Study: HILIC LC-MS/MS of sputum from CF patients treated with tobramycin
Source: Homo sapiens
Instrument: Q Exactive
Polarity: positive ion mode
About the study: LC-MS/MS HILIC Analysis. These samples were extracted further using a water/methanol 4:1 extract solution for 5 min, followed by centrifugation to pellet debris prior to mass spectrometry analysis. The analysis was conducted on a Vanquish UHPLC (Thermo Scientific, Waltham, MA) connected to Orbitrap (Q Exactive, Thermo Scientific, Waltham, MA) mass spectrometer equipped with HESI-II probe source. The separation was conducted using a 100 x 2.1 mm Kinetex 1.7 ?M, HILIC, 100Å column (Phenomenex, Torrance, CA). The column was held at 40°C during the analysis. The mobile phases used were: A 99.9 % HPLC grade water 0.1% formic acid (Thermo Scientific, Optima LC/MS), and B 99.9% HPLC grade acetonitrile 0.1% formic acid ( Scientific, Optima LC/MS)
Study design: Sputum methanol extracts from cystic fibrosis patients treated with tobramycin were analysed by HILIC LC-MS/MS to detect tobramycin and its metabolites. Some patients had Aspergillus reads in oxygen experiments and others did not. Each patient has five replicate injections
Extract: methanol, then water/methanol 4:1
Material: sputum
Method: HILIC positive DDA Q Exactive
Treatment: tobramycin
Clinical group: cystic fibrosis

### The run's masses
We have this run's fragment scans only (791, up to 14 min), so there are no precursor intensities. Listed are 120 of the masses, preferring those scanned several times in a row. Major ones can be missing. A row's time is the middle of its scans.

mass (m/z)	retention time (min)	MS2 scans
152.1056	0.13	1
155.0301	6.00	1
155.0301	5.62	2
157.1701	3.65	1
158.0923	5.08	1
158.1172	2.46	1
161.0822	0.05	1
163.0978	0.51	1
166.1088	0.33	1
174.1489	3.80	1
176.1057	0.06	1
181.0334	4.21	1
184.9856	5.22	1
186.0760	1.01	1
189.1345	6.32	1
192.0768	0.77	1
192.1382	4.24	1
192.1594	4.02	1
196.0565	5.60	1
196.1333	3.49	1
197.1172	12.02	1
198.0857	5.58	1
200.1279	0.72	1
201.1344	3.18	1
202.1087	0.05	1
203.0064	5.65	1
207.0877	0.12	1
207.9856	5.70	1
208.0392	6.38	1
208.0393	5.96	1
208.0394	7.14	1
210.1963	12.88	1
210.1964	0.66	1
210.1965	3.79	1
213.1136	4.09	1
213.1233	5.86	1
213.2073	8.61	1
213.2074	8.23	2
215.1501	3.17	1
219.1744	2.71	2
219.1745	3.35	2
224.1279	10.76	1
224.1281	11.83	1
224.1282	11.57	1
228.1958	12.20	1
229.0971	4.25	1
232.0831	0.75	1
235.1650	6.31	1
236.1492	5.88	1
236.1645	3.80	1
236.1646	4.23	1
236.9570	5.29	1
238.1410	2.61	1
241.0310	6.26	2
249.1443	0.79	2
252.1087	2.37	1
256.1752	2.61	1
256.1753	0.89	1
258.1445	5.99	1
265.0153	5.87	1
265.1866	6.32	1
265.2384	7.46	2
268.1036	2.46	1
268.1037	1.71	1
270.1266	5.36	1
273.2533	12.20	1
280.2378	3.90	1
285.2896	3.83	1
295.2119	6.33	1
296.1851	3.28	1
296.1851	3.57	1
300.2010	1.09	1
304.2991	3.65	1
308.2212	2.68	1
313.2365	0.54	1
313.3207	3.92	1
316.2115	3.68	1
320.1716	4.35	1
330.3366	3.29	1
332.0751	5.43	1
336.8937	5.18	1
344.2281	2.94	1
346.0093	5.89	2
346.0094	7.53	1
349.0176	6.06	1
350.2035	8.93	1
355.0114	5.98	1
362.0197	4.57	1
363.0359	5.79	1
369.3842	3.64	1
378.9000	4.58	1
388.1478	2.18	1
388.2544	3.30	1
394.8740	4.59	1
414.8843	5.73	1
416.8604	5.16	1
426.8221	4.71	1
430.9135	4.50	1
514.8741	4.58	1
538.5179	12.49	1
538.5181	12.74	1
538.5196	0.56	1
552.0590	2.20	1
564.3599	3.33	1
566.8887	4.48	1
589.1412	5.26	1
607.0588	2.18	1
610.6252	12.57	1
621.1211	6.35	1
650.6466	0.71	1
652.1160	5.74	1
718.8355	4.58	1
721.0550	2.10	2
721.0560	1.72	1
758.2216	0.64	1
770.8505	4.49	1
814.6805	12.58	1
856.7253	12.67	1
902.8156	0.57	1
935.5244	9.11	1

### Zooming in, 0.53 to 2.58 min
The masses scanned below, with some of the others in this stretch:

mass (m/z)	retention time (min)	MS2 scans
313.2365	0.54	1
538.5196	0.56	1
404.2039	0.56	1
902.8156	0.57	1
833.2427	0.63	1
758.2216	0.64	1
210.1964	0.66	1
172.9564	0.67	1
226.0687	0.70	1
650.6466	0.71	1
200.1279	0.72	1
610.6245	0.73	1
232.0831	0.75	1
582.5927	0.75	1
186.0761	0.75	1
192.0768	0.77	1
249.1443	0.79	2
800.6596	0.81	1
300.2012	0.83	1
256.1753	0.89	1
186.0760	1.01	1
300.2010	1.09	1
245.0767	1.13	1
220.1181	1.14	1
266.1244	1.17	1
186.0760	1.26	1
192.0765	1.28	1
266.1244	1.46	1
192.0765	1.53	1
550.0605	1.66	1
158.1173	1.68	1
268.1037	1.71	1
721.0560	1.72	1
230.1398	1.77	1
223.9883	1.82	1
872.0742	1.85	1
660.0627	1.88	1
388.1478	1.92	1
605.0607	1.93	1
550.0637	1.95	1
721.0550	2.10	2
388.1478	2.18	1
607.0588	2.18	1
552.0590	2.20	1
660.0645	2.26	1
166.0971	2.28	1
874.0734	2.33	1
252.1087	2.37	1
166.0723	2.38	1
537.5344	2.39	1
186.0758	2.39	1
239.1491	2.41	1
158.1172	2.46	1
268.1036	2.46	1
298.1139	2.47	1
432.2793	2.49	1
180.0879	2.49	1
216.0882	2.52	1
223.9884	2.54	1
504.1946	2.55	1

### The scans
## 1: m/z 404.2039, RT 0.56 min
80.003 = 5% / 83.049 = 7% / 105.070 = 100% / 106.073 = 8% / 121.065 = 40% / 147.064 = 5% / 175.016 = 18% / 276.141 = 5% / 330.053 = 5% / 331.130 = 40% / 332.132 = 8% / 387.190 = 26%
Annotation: Low-mass fragments fit 121.065 C8H9O+, 105.070 C8H9+, 83.049 C5H7O+.

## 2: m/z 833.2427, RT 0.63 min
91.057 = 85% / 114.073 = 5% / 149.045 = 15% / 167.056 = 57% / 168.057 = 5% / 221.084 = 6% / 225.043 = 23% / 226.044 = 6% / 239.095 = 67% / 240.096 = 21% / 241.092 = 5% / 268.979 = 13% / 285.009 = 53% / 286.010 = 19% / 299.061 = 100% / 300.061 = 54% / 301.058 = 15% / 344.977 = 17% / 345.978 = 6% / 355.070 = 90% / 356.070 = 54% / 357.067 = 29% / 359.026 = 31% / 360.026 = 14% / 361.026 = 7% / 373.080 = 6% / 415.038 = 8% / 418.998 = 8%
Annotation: Likely siloxane background ion.

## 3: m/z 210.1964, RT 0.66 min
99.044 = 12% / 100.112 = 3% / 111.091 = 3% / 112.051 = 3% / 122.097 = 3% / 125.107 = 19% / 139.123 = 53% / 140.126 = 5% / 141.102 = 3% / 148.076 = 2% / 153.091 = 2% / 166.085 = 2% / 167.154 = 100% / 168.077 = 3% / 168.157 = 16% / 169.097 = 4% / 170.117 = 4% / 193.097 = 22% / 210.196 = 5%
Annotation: Tentative composition C12H24N3+. This spectrum alone may not be enough to confirm it.
Annotated peaks:
  m/z 210.196 precursor
  m/z 167.154 C10H19N2+ loss of C2H5N
  m/z 139.123 C8H15N2+ loss of C4H9N
  m/z 125.107 C7H13N2+ loss of C5H11N

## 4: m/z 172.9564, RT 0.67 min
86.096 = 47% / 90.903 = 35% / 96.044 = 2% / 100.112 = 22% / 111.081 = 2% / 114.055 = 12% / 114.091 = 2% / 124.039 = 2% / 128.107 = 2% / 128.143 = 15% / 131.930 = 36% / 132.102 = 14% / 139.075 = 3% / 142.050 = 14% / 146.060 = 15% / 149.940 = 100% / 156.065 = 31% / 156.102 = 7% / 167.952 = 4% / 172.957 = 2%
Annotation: Likely inorganic or metal-containing ion.

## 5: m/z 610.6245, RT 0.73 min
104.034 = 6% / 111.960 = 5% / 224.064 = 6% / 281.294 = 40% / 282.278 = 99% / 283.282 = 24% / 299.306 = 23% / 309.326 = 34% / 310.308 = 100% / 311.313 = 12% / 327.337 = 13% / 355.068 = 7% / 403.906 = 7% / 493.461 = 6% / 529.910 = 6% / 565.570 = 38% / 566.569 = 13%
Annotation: Composition C38H80N3O2+; not identified further. This ion alone may not settle the call.

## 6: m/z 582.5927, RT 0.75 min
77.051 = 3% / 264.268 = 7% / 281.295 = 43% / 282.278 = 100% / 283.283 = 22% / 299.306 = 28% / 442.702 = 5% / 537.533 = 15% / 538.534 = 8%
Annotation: Tentatively N-[2-(hexadecanoylamino)ethyl]octadecanamide, CCCCCCCCCCCCCCCCCC(=O)NCCNC(=O)CCCCCCCCCCCCCCC or a related isomer (C36H72N2O2, [M+NH4]+).
Ranked candidates for C36H72N2O2 [M+NH4]+:
  N-[2-(hexadecanoylamino)ethyl]octadecanamide, CCCCCCCCCCCCCCCCCC(=O)NCCNC(=O)CCCCCCCCCCCCCCC: 0.41
  none of these: 0.59
Annotated peaks:
  m/z 299.306 C18H39N2O+
  m/z 282.278 C18H36NO+
  m/z 281.295 C18H37N2+
  m/z 264.268 C18H34N+

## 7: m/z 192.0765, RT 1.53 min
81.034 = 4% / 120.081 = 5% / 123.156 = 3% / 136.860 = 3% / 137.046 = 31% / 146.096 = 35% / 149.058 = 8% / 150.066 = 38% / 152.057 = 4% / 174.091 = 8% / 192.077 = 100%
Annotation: Ion C9H10N3O2+, likely [M+H]+ of C9H9N3O2; structure open.

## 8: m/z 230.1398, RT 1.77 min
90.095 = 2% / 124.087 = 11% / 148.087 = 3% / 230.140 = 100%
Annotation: Tentative composition C12H16N5+.
Annotated peaks:
  m/z 230.140 precursor
  m/z 148.087 C8H10N3+ loss of C4H6N2
  m/z 124.087 C6H10N3+

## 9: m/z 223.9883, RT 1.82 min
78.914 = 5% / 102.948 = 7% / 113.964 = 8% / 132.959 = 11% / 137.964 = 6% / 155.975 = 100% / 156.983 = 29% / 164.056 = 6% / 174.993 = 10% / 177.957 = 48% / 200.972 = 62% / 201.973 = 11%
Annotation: Likely inorganic or metal-containing ion.

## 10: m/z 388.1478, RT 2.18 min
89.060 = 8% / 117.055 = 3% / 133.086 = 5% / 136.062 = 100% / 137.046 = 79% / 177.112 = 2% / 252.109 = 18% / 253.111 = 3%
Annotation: Low-mass fragments fit 137.046 C5H5N4O+, 136.062 C5H6N5+, 133.086 C6H13O3+, 89.060 C4H9O2+. Possible markers: 136.062 (protonated adenine).

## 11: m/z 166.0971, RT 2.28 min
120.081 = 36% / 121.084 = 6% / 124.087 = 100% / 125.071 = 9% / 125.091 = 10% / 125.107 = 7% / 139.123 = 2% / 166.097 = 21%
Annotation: Ion C8H12N3O+, likely [M+H]+ of C8H11N3O; structure open.
Annotated peaks:
  m/z 166.097 precursor
  m/z 125.071 C6H9N2O+ loss of C2H3N
  m/z 124.087 C6H10N3+ loss of C2H2O

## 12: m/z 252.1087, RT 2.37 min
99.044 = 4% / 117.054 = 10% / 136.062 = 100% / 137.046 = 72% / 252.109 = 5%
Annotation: Tentatively Deoxyadenosine, Nc1ncnc2c1ncn2C1CC(O)C(CO)O1 (C10H13N5O3, [M+H]+).
Ranked candidates for C10H13N5O3 [M+H]+:
  Deoxyadenosine, Nc1ncnc2c1ncn2C1CC(O)C(CO)O1: 0.54
  cordycepin, Nc1ncnc2c1ncn2C1OC(CO)CC1O: 0.10
  5'-deoxyadenosine, CC1OC(n2cnc3c(N)ncnc32)C(O)C1O: 0.07
  none of these: 0.29
Annotated peaks:
  m/z 252.109 precursor
  m/z 137.046 C5H5N4O+
  m/z 136.062 C5H6N5+
  m/z 117.054 C5H9O3+

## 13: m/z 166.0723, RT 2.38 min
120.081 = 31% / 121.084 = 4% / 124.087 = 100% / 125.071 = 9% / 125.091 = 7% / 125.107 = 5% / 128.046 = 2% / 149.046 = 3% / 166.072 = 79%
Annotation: Tentative composition C6H8N5O+. Much of the strong signal is not assigned to this ion.

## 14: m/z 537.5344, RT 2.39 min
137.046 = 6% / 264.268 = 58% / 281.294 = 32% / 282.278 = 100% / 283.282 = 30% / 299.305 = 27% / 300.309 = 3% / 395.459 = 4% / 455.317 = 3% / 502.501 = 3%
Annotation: Tentative composition C34H69N2O2+.

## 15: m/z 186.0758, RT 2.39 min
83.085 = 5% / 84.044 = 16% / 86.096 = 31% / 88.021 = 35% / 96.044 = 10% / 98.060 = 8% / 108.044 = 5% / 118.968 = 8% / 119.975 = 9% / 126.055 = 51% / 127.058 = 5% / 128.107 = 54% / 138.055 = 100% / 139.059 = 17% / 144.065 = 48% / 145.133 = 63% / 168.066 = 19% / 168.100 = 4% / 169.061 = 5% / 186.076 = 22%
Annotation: Tentatively N-acetylglucosamine, CC(=O)NC1C(O)OC(CO)C(O)C1O (C8H15NO6, [M+H-2H2O]+).
Ranked candidates:
  N-acetylglucosamine, CC(=O)NC1C(O)OC(CO)C(O)C1O as [M+H-2H2O]+: 0.57
  CC(=O)NC1C2OCC(O2)C(O)C1O as [M+H-H2O]+: 0.13
  2-Acetamidoglucal, CC(=O)NC1=COC(CO)C(O)C1O as [M+H-H2O]+: 0.06
  CC(=O)NC1=CC(O)C(CO)OC1O as [M+H-H2O]+: 0.05
  N-Acetyl-D-Mannosamine, CC(=O)NC(C=O)C(O)C(O)C(O)CO as [M+H-2H2O]+: 0.04
  none of these: 0.15
Annotated peaks:
  m/z 186.076 precursor
  m/z 168.066 C8H10NO3+ loss of H2O
  m/z 144.065 C6H10NO3+ loss of C2H2O
  m/z 138.055 C7H8NO2+ loss of CH4O2
  m/z 126.055 C6H8NO2+ loss of C2H4O2
  m/z 108.044 C6H6NO+ loss of C2H6O3
  m/z 98.060 C5H8NO+ loss of C3H4O3
  m/z 96.044 C5H6NO+ loss of C3H6O3
  m/z 86.096 C5H12N+ loss of C3O4
  m/z 84.044 C4H6NO+
  m/z 83.085 C6H11+

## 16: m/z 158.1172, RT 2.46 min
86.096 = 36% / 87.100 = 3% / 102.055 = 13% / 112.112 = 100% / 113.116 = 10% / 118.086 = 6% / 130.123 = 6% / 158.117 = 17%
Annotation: Ion C8H16NO2+, likely [M+H]+ of C8H15NO2; structure open. Class: Carboxylic acids and derivatives.
Annotated peaks:
  m/z 158.117 precursor
  m/z 130.123 C7H16NO+ loss of CO
  m/z 118.086 C5H12NO2+ loss of C3H4
  m/z 112.112 C7H14N+ loss of CH2O2
  m/z 102.055 C4H8NO2+ loss of C4H8
  m/z 86.096 C5H12N+ loss of C3H4O2

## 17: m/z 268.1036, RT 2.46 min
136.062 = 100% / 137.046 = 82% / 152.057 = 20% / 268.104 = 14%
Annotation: Tentatively Adenosine, Nc1ncnc2c1ncn2C1OC(CO)C(O)C1O (C10H13N5O4, [M+H]+). Class: Purine nucleosides.
Ranked candidates for C10H13N5O4 [M+H]+:
  Adenosine, Nc1ncnc2c1ncn2C1OC(CO)C(O)C1O: 0.65
  none of these: 0.35
Annotated peaks:
  m/z 268.104 precursor
  m/z 152.057 C5H6N5O+
  m/z 137.046 C5H5N4O+
  m/z 136.062 C5H6N5+

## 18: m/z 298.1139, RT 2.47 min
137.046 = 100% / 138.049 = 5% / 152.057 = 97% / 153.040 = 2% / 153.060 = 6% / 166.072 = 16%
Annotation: Tentative composition C11H16N5O5+.
Annotated peaks:
  m/z 166.072 C6H8N5O+
  m/z 152.057 C5H6N5O+
  m/z 137.046 C5H5N4O+

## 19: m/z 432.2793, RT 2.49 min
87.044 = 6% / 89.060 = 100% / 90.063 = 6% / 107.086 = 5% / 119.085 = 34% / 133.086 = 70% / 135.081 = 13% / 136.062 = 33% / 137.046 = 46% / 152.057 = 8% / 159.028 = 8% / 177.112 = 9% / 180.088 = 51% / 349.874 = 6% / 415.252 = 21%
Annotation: Tentatively Nonaethylene glycol, OCCOCCOCCOCCOCCOCCOCCOCCOCCO (C18H38O10, [M+NH4]+).
Ranked candidates for C18H38O10 [M+NH4]+:
  Nonaethylene glycol, OCCOCCOCCOCCOCCOCCOCCOCCOCCO: 0.69
  none of these: 0.31
Annotated peaks:
  m/z 177.112 C8H17O4+
  m/z 159.028 C6H7O5+
  m/z 135.081 C9H11O+
  m/z 133.086 C6H13O3+
  m/z 119.085 C9H11+
  m/z 107.086 C8H11+
  m/z 89.060 C4H9O2+
  m/z 87.044 C4H7O2+

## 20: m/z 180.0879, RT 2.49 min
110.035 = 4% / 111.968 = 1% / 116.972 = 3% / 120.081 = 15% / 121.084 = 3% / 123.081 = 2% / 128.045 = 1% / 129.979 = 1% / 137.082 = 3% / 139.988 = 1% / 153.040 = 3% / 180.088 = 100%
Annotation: Tentative composition C7H10N5O+. This spectrum alone may not be enough to confirm it.

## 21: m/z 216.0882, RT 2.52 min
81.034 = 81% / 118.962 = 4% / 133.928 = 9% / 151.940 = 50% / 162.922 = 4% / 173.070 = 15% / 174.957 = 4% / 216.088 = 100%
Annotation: [M+H]+ of C10H9N5O; probably kinetin, c1coc(CNc2[nH]cnc3ncnc2-3)c1 or a near isomer. Class: Imidazopyrimidines.
Ranked candidates for C10H9N5O [M+H]+:
  kinetin, c1coc(CNc2[nH]cnc3ncnc2-3)c1: 0.37
  N-(furan-2-ylmethyl)-1H-pyrazolo[5,4-d]pyrimidin-4-amine, c1coc(CN=c2ncnc3[nH][nH]cc2-3)c1: 0.04
  3-(furan-2-ylmethyl)-7H-purin-6-imine, N=c1ncn(Cc2ccco2)c2nc[nH]c12: 0.04
  none of these: 0.55
Annotated peaks:
  m/z 216.088 precursor
  m/z 173.070 C8H7N5+•
  m/z 81.034 C5H5O+

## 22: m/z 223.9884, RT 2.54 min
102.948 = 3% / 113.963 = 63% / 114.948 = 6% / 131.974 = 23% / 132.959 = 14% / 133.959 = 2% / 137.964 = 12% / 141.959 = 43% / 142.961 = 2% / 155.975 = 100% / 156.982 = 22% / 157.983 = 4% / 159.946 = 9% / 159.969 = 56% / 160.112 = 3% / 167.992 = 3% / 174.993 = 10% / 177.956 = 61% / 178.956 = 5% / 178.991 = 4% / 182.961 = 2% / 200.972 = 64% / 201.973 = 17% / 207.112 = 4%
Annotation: Likely inorganic or metal-containing ion.

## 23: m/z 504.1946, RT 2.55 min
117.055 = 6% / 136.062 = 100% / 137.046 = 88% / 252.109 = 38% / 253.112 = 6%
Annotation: Low-mass fragments fit 137.046 C5H5N4O+, 136.062 C5H6N5+, 117.055 C5H9O3+. Possible markers: 136.062 (protonated adenine). Ranked ion formulas (unconfirmed): C20H34N5O6S2+ 0.31.

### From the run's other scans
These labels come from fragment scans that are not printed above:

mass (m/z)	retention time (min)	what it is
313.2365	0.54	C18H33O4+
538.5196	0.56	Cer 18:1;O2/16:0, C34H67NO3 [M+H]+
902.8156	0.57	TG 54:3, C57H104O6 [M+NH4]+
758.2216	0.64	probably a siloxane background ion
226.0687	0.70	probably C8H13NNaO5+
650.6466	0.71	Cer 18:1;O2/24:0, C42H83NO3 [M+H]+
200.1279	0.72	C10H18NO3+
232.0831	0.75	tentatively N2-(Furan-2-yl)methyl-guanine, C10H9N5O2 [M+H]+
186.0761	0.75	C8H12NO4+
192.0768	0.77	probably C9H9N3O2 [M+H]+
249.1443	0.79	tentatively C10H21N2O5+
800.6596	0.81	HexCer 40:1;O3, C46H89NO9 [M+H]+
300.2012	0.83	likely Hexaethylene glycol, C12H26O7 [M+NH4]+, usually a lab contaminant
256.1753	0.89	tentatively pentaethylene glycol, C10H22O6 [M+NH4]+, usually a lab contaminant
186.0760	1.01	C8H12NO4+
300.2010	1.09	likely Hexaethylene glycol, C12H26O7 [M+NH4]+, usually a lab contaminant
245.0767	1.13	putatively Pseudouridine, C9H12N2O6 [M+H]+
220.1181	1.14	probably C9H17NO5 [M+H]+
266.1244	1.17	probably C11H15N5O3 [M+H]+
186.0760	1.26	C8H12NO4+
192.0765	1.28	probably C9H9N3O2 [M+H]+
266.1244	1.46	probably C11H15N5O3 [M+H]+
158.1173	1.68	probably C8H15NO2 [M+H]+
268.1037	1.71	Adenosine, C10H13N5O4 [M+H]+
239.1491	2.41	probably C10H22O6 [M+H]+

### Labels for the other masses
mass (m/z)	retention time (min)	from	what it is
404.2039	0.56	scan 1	no label
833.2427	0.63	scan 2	probably a siloxane background ion
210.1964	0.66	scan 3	tentatively C12H24N3+
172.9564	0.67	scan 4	probably an inorganic or metal-containing ion
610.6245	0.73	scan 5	probably C38H80N3O2+
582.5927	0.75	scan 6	tentatively N-[2-(hexadecanoylamino)ethyl]octadecanamide or an isomer, C36H72N2O2 [M+NH4]+, usually a lab contaminant
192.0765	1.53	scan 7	probably C9H9N3O2 [M+H]+
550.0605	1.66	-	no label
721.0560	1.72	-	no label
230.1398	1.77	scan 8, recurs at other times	tentatively C12H16N5+ (perhaps background, or a peak's tail)
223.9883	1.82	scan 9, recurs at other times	probably an inorganic or metal-containing ion (perhaps background, or a peak's tail)
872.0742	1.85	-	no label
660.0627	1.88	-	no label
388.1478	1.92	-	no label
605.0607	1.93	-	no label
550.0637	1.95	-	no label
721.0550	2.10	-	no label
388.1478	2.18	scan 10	no label
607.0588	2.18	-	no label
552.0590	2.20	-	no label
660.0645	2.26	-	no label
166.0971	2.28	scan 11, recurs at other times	probably C8H11N3O [M+H]+ (perhaps background, or a peak's tail)
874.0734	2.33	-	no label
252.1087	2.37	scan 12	tentatively Deoxyadenosine, C10H13N5O3 [M+H]+
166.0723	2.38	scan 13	tentatively C6H8N5O+ (the spectrum may be mixed)
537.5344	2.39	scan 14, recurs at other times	tentatively C34H69N2O2+ (perhaps background, or a peak's tail)
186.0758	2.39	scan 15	tentatively N-acetylglucosamine, C8H15NO6 [M+H-2H2O]+
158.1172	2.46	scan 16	probably C8H15NO2 [M+H]+
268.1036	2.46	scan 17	tentatively Adenosine, C10H13N5O4 [M+H]+
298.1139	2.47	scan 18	tentatively C11H16N5O5+
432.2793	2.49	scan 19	tentatively Nonaethylene glycol, C18H38O10 [M+NH4]+, usually a lab contaminant
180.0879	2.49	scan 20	tentatively C7H10N5O+
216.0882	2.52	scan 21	likely kinetin or an isomer, C10H9N5O [M+H]+
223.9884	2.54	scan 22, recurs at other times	probably an inorganic or metal-containing ion (perhaps background, or a peak's tail)
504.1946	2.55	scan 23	no label